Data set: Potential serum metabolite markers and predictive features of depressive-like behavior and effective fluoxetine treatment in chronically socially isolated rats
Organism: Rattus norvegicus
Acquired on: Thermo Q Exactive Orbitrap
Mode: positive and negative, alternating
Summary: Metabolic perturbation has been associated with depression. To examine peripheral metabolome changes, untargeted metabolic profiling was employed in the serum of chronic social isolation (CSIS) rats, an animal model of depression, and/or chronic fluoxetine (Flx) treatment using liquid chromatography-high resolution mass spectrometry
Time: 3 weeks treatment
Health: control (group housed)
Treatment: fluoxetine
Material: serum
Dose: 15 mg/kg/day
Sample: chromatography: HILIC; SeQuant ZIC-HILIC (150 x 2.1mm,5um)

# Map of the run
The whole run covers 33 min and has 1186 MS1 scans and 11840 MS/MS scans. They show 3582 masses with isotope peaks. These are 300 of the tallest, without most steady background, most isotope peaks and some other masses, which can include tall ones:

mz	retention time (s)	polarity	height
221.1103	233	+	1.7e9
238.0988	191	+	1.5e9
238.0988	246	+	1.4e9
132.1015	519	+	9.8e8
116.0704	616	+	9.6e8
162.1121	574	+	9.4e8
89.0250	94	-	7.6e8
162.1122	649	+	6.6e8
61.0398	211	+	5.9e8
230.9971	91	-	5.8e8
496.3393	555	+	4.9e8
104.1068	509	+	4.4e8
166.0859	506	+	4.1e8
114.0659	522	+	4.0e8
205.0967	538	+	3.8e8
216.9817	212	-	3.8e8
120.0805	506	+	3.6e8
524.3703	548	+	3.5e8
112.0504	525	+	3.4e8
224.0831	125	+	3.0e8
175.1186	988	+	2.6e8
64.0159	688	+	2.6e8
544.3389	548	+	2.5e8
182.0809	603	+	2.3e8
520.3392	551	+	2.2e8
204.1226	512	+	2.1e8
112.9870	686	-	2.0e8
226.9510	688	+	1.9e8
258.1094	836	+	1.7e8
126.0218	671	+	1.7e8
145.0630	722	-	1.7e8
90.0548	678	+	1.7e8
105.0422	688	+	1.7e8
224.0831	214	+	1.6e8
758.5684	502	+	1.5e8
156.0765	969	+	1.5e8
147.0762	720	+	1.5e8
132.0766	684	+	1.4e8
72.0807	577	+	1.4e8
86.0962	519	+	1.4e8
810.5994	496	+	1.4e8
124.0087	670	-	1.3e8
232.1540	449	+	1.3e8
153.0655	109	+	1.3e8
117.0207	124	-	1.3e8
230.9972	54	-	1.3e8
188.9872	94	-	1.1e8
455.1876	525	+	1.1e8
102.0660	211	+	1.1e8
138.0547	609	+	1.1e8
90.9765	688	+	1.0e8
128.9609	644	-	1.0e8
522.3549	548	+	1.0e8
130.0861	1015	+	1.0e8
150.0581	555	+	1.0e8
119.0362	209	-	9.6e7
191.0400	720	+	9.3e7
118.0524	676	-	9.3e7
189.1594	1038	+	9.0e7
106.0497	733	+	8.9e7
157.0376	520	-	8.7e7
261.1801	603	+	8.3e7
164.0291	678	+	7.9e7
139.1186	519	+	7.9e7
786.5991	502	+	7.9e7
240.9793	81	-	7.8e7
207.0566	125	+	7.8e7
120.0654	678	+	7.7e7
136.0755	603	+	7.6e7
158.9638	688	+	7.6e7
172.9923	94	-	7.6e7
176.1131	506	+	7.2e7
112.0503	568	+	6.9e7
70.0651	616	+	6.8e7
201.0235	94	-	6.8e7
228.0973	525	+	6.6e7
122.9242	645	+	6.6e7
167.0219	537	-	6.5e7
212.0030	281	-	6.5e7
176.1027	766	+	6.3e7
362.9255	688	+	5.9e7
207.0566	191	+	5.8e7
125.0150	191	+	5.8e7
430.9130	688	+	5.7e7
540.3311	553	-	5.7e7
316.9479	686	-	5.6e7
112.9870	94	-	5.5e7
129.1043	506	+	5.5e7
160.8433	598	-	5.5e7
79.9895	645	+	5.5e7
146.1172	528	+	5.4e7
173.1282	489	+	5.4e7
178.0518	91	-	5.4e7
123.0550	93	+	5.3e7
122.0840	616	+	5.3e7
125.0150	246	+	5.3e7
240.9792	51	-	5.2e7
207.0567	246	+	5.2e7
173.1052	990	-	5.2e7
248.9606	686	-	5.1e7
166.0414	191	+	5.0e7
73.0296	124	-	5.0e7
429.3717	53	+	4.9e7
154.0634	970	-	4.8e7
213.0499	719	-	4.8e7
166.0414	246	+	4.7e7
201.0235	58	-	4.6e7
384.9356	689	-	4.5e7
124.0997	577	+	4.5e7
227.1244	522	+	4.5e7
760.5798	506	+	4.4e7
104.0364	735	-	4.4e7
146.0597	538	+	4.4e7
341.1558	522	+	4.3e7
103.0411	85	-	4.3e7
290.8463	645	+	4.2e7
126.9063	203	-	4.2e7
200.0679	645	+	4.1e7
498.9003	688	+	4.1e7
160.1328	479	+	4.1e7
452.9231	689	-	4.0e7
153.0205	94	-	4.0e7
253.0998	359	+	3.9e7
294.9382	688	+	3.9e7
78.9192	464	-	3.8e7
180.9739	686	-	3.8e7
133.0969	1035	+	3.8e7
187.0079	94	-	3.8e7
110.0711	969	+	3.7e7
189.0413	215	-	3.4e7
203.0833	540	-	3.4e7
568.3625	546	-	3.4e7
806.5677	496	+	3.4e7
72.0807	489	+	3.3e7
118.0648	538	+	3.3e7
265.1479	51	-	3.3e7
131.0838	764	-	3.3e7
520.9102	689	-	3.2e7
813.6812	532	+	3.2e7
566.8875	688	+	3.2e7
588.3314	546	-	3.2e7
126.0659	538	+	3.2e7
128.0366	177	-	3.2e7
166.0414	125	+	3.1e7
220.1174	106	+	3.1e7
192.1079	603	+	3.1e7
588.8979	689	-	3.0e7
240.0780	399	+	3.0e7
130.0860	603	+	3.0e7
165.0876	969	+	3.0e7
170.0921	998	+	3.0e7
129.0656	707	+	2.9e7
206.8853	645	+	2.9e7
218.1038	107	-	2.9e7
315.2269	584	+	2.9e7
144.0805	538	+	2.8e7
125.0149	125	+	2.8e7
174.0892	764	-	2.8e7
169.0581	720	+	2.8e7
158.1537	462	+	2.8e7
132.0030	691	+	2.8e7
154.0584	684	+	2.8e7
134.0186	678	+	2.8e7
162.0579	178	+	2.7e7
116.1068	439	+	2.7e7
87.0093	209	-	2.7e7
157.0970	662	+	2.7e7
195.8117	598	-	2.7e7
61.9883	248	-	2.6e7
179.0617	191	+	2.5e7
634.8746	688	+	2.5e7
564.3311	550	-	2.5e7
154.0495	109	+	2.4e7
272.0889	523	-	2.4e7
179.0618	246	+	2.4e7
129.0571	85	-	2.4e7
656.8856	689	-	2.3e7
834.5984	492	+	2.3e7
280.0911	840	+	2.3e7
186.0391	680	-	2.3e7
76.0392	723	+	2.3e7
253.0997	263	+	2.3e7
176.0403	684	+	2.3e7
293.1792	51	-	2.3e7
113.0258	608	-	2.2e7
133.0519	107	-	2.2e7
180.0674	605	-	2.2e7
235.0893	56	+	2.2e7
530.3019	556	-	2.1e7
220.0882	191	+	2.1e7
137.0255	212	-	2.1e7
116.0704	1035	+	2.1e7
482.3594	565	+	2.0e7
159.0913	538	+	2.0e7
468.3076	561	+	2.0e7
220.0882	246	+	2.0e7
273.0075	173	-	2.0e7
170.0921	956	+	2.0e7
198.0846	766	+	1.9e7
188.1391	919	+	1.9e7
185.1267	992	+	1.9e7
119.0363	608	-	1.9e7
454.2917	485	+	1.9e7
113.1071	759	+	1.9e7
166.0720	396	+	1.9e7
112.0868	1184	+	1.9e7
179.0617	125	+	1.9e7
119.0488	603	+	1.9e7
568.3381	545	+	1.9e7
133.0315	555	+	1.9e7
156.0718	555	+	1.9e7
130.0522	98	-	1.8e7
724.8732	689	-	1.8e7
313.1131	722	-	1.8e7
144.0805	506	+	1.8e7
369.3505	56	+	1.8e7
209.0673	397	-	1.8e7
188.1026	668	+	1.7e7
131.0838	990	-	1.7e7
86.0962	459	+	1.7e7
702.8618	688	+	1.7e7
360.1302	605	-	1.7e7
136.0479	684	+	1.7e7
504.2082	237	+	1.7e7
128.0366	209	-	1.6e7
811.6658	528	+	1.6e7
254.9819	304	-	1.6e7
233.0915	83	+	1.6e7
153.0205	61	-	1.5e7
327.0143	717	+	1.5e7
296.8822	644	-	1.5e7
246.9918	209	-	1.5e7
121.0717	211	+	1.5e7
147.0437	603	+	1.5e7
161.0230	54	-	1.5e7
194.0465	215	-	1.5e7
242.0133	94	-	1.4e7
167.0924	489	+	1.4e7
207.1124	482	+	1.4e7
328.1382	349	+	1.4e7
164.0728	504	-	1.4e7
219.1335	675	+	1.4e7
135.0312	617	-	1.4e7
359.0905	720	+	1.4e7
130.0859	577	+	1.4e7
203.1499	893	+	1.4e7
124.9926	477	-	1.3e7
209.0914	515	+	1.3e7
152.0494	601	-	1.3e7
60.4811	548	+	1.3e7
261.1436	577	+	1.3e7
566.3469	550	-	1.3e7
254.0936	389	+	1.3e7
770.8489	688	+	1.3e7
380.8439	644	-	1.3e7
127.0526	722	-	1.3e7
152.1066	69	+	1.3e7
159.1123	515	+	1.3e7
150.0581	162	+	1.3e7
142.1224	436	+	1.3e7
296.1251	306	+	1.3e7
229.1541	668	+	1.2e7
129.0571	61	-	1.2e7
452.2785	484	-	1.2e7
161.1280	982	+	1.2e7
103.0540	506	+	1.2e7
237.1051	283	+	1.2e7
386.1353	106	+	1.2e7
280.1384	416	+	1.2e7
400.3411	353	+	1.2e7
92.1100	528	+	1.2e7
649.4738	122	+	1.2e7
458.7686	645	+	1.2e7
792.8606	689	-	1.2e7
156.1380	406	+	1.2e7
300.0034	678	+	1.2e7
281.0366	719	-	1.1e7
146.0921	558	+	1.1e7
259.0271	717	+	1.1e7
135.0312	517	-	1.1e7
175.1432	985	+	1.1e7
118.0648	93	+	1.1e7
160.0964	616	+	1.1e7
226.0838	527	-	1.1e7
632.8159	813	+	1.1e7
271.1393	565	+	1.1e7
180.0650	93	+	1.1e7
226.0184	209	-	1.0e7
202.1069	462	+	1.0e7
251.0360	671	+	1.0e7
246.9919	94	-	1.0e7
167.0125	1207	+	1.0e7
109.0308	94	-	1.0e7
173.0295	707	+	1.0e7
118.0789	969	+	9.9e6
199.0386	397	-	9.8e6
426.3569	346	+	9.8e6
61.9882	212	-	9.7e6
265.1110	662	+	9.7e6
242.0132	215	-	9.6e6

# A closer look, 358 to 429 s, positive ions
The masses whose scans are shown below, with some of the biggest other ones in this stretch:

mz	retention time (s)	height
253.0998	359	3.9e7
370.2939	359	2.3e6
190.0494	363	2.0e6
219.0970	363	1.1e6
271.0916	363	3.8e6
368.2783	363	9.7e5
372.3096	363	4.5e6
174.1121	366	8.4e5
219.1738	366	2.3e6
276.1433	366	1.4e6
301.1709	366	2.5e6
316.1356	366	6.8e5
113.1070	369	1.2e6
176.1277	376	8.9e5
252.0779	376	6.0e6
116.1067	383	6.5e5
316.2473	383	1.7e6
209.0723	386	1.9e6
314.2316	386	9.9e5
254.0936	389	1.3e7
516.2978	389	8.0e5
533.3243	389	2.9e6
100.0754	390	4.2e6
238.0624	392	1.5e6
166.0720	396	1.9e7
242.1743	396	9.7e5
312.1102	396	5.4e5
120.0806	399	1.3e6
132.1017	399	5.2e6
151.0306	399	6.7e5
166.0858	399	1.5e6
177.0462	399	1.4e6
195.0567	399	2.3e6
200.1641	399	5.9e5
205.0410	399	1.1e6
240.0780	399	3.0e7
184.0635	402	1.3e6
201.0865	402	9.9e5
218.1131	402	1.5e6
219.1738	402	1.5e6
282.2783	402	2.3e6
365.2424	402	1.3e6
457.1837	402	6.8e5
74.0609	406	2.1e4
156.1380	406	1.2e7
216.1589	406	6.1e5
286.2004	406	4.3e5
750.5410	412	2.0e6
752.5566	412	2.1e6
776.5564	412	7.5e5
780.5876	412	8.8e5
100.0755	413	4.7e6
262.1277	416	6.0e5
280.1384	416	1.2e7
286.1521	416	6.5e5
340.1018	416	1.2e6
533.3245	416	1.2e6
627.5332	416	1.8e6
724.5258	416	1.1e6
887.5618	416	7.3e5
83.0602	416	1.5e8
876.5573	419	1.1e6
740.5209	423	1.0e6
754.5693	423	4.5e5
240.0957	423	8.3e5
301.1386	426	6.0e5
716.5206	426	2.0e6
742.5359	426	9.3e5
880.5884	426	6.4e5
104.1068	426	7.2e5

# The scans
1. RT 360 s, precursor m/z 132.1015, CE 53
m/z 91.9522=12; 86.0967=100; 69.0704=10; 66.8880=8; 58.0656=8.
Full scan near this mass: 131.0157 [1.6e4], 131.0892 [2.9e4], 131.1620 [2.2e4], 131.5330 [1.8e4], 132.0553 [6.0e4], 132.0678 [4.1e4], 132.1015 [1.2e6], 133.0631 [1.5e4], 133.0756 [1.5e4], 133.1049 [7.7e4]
C6H14NO2+; most likely C6H13NO2 as [M+H]+. No structure assigned. Class: Carboxylic acids and derivatives.
Annotated peaks: 58.0656 C3H8N+ loss of C3H6O2; 69.0704 C5H9+ loss of CH5NO2; 86.0967 C5H12N+ loss of CH2O2
Ranked candidates for C6H13NO2 [M+H]+: Isoleucine, CCC(C)C(N)C(=O)O 18%; none of these 82%

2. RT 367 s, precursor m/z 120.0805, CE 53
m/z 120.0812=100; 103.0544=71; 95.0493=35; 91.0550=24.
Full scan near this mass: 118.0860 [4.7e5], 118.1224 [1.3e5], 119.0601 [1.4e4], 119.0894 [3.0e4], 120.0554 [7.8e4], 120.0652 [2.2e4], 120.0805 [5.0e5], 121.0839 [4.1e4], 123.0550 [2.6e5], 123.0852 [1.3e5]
Ion formula C8H10N+; adduct and structure open. May be an in-source fragment.
Annotated peaks: 91.0550 C7H7+ loss of CH3N; 103.0544 C8H7+ loss of NH3; 120.0812 C8H10N+ (precursor)

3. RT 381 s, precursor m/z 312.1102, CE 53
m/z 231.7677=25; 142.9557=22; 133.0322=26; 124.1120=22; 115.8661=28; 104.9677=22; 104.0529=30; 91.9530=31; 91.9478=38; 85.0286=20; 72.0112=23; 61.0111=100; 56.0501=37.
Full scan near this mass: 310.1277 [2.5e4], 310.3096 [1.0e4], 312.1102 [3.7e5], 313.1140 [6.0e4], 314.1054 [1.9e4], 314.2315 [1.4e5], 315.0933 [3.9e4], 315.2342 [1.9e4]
Best ion formula, uncertain: C11H22NO7S+.
Annotated peaks: 56.0501 C3H6N+; 61.0111 C2H5S+; 85.0286 C4H5O2+; 104.0529 C4H10NS+; 124.1120 C8H14N+; 133.0322 C5H9O2S+

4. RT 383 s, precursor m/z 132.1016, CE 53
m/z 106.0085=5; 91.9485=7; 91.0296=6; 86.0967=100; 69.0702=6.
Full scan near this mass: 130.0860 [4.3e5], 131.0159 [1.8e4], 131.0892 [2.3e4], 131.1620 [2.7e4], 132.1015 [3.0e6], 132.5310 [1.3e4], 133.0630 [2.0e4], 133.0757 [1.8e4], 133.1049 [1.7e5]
C6H14NO2+; most likely C6H13NO2 as [M+H]+. No structure assigned. Class: Carboxylic acids and derivatives.
Annotated peaks: 69.0702 C5H9+ loss of CH5NO2; 86.0967 C5H12N+ loss of CH2O2
Ranked candidates for C6H13NO2 [M+H]+: Leucine, CC(C)CC(N)C(=O)O 34%; Norleucine, CCCCC(N)C(=O)O 15%; Isoleucine, CCC(C)C(N)C(=O)O 4%; none of these 47%

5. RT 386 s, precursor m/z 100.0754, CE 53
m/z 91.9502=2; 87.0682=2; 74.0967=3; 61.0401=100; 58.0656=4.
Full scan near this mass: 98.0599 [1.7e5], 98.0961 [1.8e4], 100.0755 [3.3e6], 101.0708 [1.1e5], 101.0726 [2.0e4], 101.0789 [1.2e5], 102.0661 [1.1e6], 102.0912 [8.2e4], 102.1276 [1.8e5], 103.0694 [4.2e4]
Best ion formula, uncertain: C5H10NO+. A better scan would help confirm this. Much of the strong signal is not assigned to this ion.

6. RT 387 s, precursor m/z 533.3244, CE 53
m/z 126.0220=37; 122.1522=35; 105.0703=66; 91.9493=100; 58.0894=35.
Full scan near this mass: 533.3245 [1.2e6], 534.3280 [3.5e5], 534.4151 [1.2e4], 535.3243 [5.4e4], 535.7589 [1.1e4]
Best ion formula, uncertain: C26H49N2O7S+. A better scan would help confirm this. Much of the strong signal is not assigned to this ion.

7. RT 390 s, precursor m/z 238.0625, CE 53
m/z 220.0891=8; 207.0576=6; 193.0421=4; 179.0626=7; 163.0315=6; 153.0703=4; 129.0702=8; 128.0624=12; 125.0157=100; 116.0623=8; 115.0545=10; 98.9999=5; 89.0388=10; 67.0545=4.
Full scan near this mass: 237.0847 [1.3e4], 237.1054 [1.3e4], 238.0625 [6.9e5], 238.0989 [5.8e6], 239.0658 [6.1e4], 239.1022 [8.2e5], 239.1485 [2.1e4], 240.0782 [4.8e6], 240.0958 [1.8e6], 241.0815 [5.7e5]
Ion formula C12H13ClNO2+; adduct and structure open. Class: Benzene and substituted derivatives.
Annotated peaks: 89.0388 C7H5+; 98.9999 C5H4Cl+; 115.0545 C9H7+; 125.0157 C7H6Cl+; 128.0624 C10H8+•; 129.0702 C10H9+; 163.0315 C10H8Cl+ loss of C2H5NO2; 179.0626 C11H12Cl+ loss of CHNO2

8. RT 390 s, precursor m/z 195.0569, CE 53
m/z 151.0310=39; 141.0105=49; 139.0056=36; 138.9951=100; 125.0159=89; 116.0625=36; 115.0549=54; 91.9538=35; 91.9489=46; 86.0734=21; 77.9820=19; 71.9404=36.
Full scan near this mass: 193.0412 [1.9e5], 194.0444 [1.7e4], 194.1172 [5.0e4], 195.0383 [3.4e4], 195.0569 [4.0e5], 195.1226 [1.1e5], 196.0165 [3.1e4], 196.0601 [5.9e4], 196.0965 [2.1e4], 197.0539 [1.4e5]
Ion formula C11H12ClO+; adduct and structure open.
Annotated peaks: 115.0549 C9H7+ loss of C2H5ClO; 116.0625 C9H8+•; 125.0159 C7H6Cl+ loss of C4H6O; 138.9951 C7H4ClO+ loss of C4H8; 141.0105 C7H6ClO+ loss of C4H6; 151.0310 C9H8Cl+ loss of C2H4O

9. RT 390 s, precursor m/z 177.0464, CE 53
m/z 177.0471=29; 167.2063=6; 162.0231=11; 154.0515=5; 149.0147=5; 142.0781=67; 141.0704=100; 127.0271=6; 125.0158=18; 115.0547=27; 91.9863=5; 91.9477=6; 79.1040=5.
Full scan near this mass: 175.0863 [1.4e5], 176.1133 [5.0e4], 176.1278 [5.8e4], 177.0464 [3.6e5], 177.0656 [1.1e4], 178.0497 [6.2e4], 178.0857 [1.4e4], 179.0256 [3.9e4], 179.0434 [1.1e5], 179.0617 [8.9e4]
Ion formula C11H10Cl+; adduct and structure open. May be an in-source fragment.
Annotated peaks: 115.0547 C9H7+ loss of C2H3Cl; 125.0158 C7H6Cl+ loss of C4H4; 141.0704 C11H9+ loss of HCl; 142.0781 C11H10+•; 162.0231 C10H7Cl+•; 177.0471 C11H10Cl+ (precursor)

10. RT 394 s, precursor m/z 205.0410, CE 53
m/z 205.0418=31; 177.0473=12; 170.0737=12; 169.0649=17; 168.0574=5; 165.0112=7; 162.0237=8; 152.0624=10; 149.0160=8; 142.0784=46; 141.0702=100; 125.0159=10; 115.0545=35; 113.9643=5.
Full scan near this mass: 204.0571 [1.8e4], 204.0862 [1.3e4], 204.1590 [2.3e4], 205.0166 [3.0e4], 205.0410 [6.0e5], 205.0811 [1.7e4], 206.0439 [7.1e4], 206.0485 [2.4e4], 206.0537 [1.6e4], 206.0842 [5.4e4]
Ion formula C12H10ClO+; adduct and structure open.
Annotated peaks: 115.0545 C9H7+ loss of C3H3ClO; 125.0159 C7H6Cl+ loss of C5H4O; 141.0702 C11H9+ loss of CHClO; 142.0784 C11H10+•; 149.0160 C9H6Cl+ loss of C3H4O; 152.0624 C12H8+•; 165.0112 C9H6ClO+ loss of C3H4; 169.0649 C12H9O+ loss of HCl; 170.0737 C12H10O+•; 177.0473 C11H10Cl+ loss of CO; 205.0418 C12H10ClO+ (precursor)
Ranked candidates: Clc1ccccc1C=Cc1ccco1 as [M+H]+ (in silico) 13%; 1-(7-chloro-1-benzofuran-2-yl)but-3-en-1-ol, C=CCC(O)c1cc2cccc(Cl)c2o1 as [M+H-H2O]+ 9%; 2-[(E)-2-(4-chlorophenyl)ethenyl]furan, Clc1ccc(C=Cc2ccco2)cc1 as [M+H]+ 8%; (7-chloro-1-benzofuran-2-yl)-cyclopropylmethanol, OC(c1cc2cccc(Cl)c2o1)C1CC1 as [M+H-H2O]+ 7%; none of these 63%

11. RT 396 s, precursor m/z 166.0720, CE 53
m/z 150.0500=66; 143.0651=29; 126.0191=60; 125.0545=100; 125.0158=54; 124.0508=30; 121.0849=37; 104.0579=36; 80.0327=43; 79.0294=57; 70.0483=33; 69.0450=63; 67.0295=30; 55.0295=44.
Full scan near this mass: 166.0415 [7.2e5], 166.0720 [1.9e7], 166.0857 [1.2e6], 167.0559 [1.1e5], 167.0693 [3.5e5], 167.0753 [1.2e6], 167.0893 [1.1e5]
C6H8N5O+; most likely C6H7N5O as [M+H]+. No structure assigned. Much of the strong signal is not assigned to this ion.

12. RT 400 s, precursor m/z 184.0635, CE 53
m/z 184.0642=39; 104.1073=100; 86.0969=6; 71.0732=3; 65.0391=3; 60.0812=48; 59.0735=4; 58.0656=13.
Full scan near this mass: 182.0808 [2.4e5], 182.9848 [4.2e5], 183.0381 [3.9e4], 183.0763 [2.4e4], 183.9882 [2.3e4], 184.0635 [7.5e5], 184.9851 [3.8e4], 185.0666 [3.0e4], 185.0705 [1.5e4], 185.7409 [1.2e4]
Ion formula C5H14NO4S+; adduct and structure open. Class: Organic sulfuric acids and derivatives.
Annotated peaks: 58.0656 C3H8N+; 60.0812 C3H10N+; 86.0969 C5H12N+ loss of H2O4S; 104.1073 C5H14NO+ loss of SO3; 184.0642 C5H14NO4S+ (precursor)

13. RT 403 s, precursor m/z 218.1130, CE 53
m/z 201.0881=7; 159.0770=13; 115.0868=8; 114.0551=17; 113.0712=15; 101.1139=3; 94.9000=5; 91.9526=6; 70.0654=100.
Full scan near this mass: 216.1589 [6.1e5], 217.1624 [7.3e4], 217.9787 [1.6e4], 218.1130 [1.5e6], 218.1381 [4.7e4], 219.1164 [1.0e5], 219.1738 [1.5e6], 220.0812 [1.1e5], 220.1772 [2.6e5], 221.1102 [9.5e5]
Putatively Acetylcitrulline (C8H15N3O4, [M+H]+): CC(O)=NC(CCCNC(=N)O)C(=O)O. Compound class: Organic acids and derivatives / Carboxylic acids and derivatives.
Annotated peaks: 70.0654 C4H8N+; 113.0712 C5H9N2O+; 114.0551 C5H8NO2+; 115.0868 C5H11N2O+; 159.0770 C6H11N2O3+ (piece *C(CCCNC(=N)O)C(=O)O); 201.0881 C8H13N2O4+ loss of NH3

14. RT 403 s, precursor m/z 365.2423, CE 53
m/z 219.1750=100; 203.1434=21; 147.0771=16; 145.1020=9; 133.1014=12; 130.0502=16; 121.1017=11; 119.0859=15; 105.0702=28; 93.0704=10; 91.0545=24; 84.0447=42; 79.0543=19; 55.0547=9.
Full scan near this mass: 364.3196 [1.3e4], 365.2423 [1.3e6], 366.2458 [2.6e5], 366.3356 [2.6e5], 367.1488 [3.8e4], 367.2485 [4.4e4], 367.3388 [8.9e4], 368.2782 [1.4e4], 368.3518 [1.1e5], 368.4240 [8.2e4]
C20H33N2O4+; most likely C20H32N2O4 as [M+H]+. No structure assigned. Class: Carboxylic acids and derivatives.
Annotated peaks: 55.0547 C4H7+; 79.0543 C6H7+; 84.0447 C4H6NO+; 91.0545 C7H7+; 93.0704 C7H9+; 105.0702 C8H9+; 119.0859 C9H11+; 121.1017 C9H13+; 130.0502 C5H8NO3+; 133.1014 C10H13+; 145.1020 C11H13+; 147.0771 C5H11N2O3+; 203.1434 C14H19O+; 219.1750 C15H23O+
Ranked candidates for C20H32N2O4 [M+H]+: CC(C)(C)c1cc(CNC(CCC(N)=O)C(=O)O)cc(C(C)(C)C)c1O (in silico) 9%; CC(C)(C)c1cc(CNC(=O)CCC(N)C(=O)O)cc(C(C)(C)C)c1O (in silico) 5%; none of these 86%

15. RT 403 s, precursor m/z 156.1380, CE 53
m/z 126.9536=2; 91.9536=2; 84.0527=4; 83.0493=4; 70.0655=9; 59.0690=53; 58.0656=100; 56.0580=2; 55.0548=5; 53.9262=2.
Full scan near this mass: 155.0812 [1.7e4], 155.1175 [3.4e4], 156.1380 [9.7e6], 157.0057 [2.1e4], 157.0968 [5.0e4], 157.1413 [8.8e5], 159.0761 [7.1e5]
[M+H]+ of C9H17NO, probably Triacetonamine, CC1(C)CC(=O)CC(C)(C)N1. Class: Piperidines.
Annotated peaks: 55.0548 C4H7+; 58.0656 C3H8N+ loss of C6H10O; 70.0655 C4H8N+ loss of C5H10O; 83.0493 C5H7O+ loss of C4H11N
Ranked candidates for C9H17NO [M+H]+: Triacetonamine, CC1(C)CC(=O)CC(C)(C)N1 86%; none of these 14%

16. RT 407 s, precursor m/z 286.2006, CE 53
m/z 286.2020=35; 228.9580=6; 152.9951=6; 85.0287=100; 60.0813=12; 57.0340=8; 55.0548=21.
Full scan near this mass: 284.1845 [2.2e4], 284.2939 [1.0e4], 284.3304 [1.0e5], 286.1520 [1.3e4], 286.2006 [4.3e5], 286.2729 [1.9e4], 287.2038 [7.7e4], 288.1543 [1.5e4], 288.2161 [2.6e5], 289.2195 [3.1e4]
Ion formula C15H28NO4+; adduct and structure open. Class: Fatty Acyls.
Annotated peaks: 55.0548 C4H7+; 57.0340 C3H5O+; 60.0813 C3H10N+; 85.0287 C4H5O2+; 286.2020 C15H28NO4+ (precursor)

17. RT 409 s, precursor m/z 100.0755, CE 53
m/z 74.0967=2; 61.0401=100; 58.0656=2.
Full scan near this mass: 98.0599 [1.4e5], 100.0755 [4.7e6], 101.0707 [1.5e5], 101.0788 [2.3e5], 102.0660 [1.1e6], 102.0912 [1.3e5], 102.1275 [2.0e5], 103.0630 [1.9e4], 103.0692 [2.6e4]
Best ion formula, uncertain: C5H10NO+. A better scan would help confirm this. Much of the strong signal is not assigned to this ion.

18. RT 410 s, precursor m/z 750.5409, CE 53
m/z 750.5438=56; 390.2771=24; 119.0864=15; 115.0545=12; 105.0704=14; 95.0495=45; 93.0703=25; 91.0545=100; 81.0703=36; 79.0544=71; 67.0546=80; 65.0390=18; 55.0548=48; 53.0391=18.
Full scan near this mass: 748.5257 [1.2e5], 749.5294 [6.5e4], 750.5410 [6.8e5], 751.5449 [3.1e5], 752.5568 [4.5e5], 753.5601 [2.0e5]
Best ion formula, uncertain: C43H77NO7P+.
Annotated peaks: 53.0391 C4H5+; 55.0548 C4H7+; 65.0390 C5H5+; 67.0546 C5H7+; 79.0544 C6H7+; 81.0703 C6H9+; 91.0545 C7H7+; 93.0703 C7H9+; 95.0495 C6H7O+; 105.0704 C8H9+; 115.0545 C9H7+; 119.0864 C9H11+; 390.2771 C20H41NO4P+; 750.5438 C43H77NO7P+ (precursor)

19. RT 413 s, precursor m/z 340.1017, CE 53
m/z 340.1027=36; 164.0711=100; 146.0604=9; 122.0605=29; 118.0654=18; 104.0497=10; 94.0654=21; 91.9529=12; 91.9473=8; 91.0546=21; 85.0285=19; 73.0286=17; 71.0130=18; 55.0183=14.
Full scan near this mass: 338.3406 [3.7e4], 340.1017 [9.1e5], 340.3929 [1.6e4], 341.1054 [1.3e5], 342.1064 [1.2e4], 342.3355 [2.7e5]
C15H18NO8+; most likely C15H17NO8 as [M+H]+. No structure assigned. Class: Organooxygen compounds.
Annotated peaks: 55.0183 C3H3O+; 71.0130 C3H3O2+; 73.0286 C3H5O2+; 85.0285 C4H5O2+; 91.0546 C7H7+; 94.0654 C6H8N+; 104.0497 C7H6N+; 118.0654 C8H8N+; 122.0605 C7H8NO+; 146.0604 C9H8NO+; 164.0711 C9H10NO2+; 340.1027 C15H18NO8+ (precursor)
Ranked candidates for C15H17NO8 [M+H]+: O=C1CCc2cc(OC3OC(C(=O)O)C(O)C(O)C3O)ccc2N1 11%; O=C1CCc2cccc(OC3OC(C(=O)O)C(O)C(O)C3O)c2N1 (in silico) 4%; none of these 85%

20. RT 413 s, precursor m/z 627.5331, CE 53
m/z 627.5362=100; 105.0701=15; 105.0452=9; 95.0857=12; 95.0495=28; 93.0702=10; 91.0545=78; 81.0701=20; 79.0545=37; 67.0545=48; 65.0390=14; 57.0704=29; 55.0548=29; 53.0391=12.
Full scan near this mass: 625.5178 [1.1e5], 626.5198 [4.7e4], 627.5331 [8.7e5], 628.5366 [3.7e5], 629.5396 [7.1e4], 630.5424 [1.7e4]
The ion is best explained as C41H71O4+.
Annotated peaks: 53.0391 C4H5+; 55.0548 C4H7+; 57.0704 C4H9+; 65.0390 C5H5+; 67.0545 C5H7+; 79.0545 C6H7+; 81.0701 C6H9+; 91.0545 C7H7+; 93.0702 C7H9+; 95.0495 C6H7O+; 95.0857 C7H11+; 105.0701 C8H9+; 627.5362 C41H71O4+ (precursor)

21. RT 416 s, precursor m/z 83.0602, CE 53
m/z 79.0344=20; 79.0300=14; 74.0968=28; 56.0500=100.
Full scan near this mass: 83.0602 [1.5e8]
C4H7N2+; most likely C4H6N2 as [M+H]+. No structure assigned.
Annotated peaks: 56.0500 C3H6N+ loss of HCN
Ranked candidates for C4H6N2 [M+H]+: Fomepizole, Cc1cn[nH]c1 41%; 1-Methylimidazole, Cn1ccnc1 12%; 4-methylimidazole, Cc1cnc[nH]1 5%; none of these 42%

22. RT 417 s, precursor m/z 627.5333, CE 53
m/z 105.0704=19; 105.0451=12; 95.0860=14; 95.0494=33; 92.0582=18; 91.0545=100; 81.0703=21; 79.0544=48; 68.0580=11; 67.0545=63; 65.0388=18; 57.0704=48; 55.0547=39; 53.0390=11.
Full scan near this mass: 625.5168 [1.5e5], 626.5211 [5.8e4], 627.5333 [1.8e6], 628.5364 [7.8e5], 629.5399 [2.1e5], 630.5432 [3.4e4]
Formula candidates: C41H71O4+, score 0.89. Assuming C41H71O4+: fragments: 105.0704 C8H9+, 95.0860 C7H11+, 95.0494 C6H7O+, 91.0545 C7H7+, 81.0703 C6H9+, 79.0544 C6H7+, 67.0545 C5H7+, 65.0388 C5H5+, 57.0704 C4H9+, 55.0547 C4H7+, 53.0390 C4H5+. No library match.

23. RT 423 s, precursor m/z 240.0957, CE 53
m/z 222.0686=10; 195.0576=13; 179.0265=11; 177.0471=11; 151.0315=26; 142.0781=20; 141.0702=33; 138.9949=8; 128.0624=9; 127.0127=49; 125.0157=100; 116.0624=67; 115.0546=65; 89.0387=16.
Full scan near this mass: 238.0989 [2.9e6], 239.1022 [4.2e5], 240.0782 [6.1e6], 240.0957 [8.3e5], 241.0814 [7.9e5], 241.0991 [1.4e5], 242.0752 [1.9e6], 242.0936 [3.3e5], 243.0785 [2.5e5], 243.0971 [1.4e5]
[M+H]+ of C13H16ClNO, probably Ketamine, CNC1(c2ccccc2Cl)CCCCC1=O. Class: Benzene and substituted derivatives. The selected precursor is its M+2 isotope peak. The spectrum may be mixed.

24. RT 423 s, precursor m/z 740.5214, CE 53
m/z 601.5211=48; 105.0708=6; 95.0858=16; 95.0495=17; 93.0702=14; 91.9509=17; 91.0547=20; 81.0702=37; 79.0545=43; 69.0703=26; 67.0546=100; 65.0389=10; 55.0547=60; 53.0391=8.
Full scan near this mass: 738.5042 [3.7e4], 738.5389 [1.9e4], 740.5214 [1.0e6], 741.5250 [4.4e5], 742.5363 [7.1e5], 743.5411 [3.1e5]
Best ion formula, uncertain: C41H75NO8P+.
Annotated peaks: 53.0391 C4H5+; 55.0547 C4H7+; 65.0389 C5H5+; 67.0546 C5H7+; 69.0703 C5H9+; 79.0545 C6H7+; 81.0702 C6H9+; 91.0547 C7H7+; 93.0702 C7H9+; 95.0495 C6H7O+; 95.0858 C7H11+; 105.0708 C8H9+; 601.5211 C39H69O4+

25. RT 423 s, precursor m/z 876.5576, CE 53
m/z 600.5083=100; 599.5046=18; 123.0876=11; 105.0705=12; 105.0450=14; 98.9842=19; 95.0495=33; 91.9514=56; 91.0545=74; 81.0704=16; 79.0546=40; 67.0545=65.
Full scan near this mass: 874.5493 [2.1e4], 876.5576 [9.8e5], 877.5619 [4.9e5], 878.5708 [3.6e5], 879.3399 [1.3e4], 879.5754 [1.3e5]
No confident formula. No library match.

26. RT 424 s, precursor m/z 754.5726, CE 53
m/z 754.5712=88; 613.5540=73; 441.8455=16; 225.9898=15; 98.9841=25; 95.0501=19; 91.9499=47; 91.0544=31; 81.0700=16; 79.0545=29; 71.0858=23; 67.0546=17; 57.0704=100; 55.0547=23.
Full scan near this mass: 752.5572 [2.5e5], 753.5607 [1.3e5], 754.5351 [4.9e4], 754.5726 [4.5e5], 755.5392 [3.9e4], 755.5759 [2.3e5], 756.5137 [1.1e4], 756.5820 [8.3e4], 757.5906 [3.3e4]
No confident formula. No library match.

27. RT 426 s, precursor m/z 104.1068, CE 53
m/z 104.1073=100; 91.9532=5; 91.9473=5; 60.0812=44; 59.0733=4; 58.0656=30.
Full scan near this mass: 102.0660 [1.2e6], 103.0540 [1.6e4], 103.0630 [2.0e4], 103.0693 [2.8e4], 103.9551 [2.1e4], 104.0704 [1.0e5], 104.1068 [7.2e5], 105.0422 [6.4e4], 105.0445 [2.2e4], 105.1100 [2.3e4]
[M]+ of C5H14NO; a weak lead is Choline, C[N+](C)(C)CCO or something close to it. Class: Organonitrogen compounds.
Annotated peaks: 58.0656 C3H8N+ loss of C2H6O; 60.0812 C3H10N+ loss of C2H4O; 104.1073 C5H14NO+ (precursor)
Ranked candidates for C5H14NO [M]+: Choline, C[N+](C)(C)CCO 46%; none of these 54%

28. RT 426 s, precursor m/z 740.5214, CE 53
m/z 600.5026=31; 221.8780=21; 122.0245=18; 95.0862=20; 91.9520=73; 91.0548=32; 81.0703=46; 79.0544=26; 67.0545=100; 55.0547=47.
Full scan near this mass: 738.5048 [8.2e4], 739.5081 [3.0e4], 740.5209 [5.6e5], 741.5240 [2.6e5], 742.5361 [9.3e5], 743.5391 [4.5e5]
Tentatively the lipid PE 36:4 (C41H74NO8P, [M+H]+).
Annotated peaks: 55.0547 C4H7+; 67.0545 C5H7+; 79.0544 C6H7+; 81.0703 C6H9+; 91.0548 C7H7+; 95.0862 C7H11+; 122.0245 C6H4NO2+

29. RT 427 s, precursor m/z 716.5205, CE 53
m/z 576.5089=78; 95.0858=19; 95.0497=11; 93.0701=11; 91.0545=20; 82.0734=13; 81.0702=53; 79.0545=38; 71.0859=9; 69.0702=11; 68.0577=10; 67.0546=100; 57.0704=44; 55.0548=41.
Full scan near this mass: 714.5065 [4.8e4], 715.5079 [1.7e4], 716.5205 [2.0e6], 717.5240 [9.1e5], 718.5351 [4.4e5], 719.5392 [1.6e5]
Best ion formula, uncertain: C39H75NO8P+.
Annotated peaks: 55.0548 C4H7+; 57.0704 C4H9+; 67.0546 C5H7+; 69.0702 C5H9+; 71.0859 C5H11+; 79.0545 C6H7+; 81.0702 C6H9+; 91.0545 C7H7+; 93.0701 C7H9+; 95.0497 C6H7O+; 95.0858 C7H11+

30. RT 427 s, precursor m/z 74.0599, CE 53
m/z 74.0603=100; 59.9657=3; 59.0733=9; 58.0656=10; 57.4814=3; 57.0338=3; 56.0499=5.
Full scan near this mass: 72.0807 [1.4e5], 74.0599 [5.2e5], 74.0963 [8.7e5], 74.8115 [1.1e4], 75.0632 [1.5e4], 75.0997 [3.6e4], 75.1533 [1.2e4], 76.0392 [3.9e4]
C3H8NO+; most likely C3H7NO as [M+H]+. No structure assigned. The spectrum may be mixed.

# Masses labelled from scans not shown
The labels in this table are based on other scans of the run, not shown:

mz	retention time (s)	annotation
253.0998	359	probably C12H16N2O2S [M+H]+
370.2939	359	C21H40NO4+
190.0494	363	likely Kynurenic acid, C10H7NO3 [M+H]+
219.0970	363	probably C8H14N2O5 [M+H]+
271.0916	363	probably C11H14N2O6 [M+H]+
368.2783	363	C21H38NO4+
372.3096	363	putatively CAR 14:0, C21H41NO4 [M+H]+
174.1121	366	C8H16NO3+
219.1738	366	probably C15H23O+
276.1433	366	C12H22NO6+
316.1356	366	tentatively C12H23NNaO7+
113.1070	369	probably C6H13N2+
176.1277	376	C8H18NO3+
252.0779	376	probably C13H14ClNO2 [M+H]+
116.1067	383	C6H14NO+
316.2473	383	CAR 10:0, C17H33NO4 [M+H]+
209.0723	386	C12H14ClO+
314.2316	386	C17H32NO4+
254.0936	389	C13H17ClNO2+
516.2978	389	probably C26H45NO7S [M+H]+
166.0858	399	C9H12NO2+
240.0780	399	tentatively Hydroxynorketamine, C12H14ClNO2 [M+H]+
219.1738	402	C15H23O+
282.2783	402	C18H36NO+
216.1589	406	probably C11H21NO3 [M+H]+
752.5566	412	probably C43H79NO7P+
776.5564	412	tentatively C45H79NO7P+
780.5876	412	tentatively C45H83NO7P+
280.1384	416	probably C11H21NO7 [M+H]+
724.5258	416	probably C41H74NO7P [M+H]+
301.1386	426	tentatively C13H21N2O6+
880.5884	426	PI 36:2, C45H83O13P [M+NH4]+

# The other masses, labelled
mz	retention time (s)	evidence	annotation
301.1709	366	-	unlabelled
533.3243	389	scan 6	tentatively C26H49N2O7S+ (the spectrum may be mixed)
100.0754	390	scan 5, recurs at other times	tentatively C5H10NO+ (the spectrum may be mixed) (perhaps background, or a peak's tail)
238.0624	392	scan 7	C12H13ClNO2+
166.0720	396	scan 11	probably C6H7N5O [M+H]+ (the spectrum may be mixed)
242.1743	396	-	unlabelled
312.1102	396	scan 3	tentatively C11H22NO7S+
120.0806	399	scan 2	C8H10N+
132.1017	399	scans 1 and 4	probably C6H13NO2 [M+H]+
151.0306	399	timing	probably an in-source fragment of the molecule that gives 195.0567 (C11H12ClO+)
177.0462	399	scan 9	C11H10Cl+
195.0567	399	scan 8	C11H12ClO+
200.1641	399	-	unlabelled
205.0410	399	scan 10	C12H10ClO+
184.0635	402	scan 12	C5H14NO4S+
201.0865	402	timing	probably [M+H-NH3]+ of the molecule that gives 218.1131 (putatively Acetylcitrulline)
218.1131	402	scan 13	putatively Acetylcitrulline, C8H15N3O4 [M+H]+
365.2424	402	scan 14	probably C20H32N2O4 [M+H]+
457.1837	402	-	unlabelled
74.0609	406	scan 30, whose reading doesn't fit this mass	unlabelled
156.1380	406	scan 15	likely Triacetonamine, C9H17NO [M+H]+, usually a lab contaminant
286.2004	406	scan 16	C15H28NO4+
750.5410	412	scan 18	tentatively C43H77NO7P+
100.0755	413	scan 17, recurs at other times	tentatively C5H10NO+ (the spectrum may be mixed) (perhaps background, or a peak's tail)
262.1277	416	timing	probably [M+H-H2O]+ of the molecule that gives 280.1384 (C11H21NO7)
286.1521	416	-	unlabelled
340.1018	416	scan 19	probably C15H17NO8 [M+H]+
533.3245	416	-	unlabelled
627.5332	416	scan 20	C41H71O4+
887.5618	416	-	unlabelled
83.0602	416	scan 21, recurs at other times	probably C4H6N2 [M+H]+ (perhaps background, or a peak's tail)
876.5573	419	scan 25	unlabelled
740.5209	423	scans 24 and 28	tentatively PE 36:4, C41H74NO8P [M+H]+
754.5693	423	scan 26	unlabelled
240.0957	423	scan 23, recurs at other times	perhaps an isotope peak of C13H17ClNO+ (perhaps background, or a peak's tail)
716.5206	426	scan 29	tentatively C39H75NO8P+
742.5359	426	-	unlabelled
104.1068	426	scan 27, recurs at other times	tentatively Choline or an isomer, C5H14NO [M]+ (perhaps background, or a peak's tail)

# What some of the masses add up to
- At 402 s, 2 masses probably come from one molecule, putatively Acetylcitrulline (C8H15N3O4): 218.1131 [M+H]+ and 201.0865 [M+H-NH3]+.
- At 416 s, 2 masses probably come from one molecule, C11H21NO7: 280.1384 [M+H]+ and 262.1277 [M+H-H2O]+.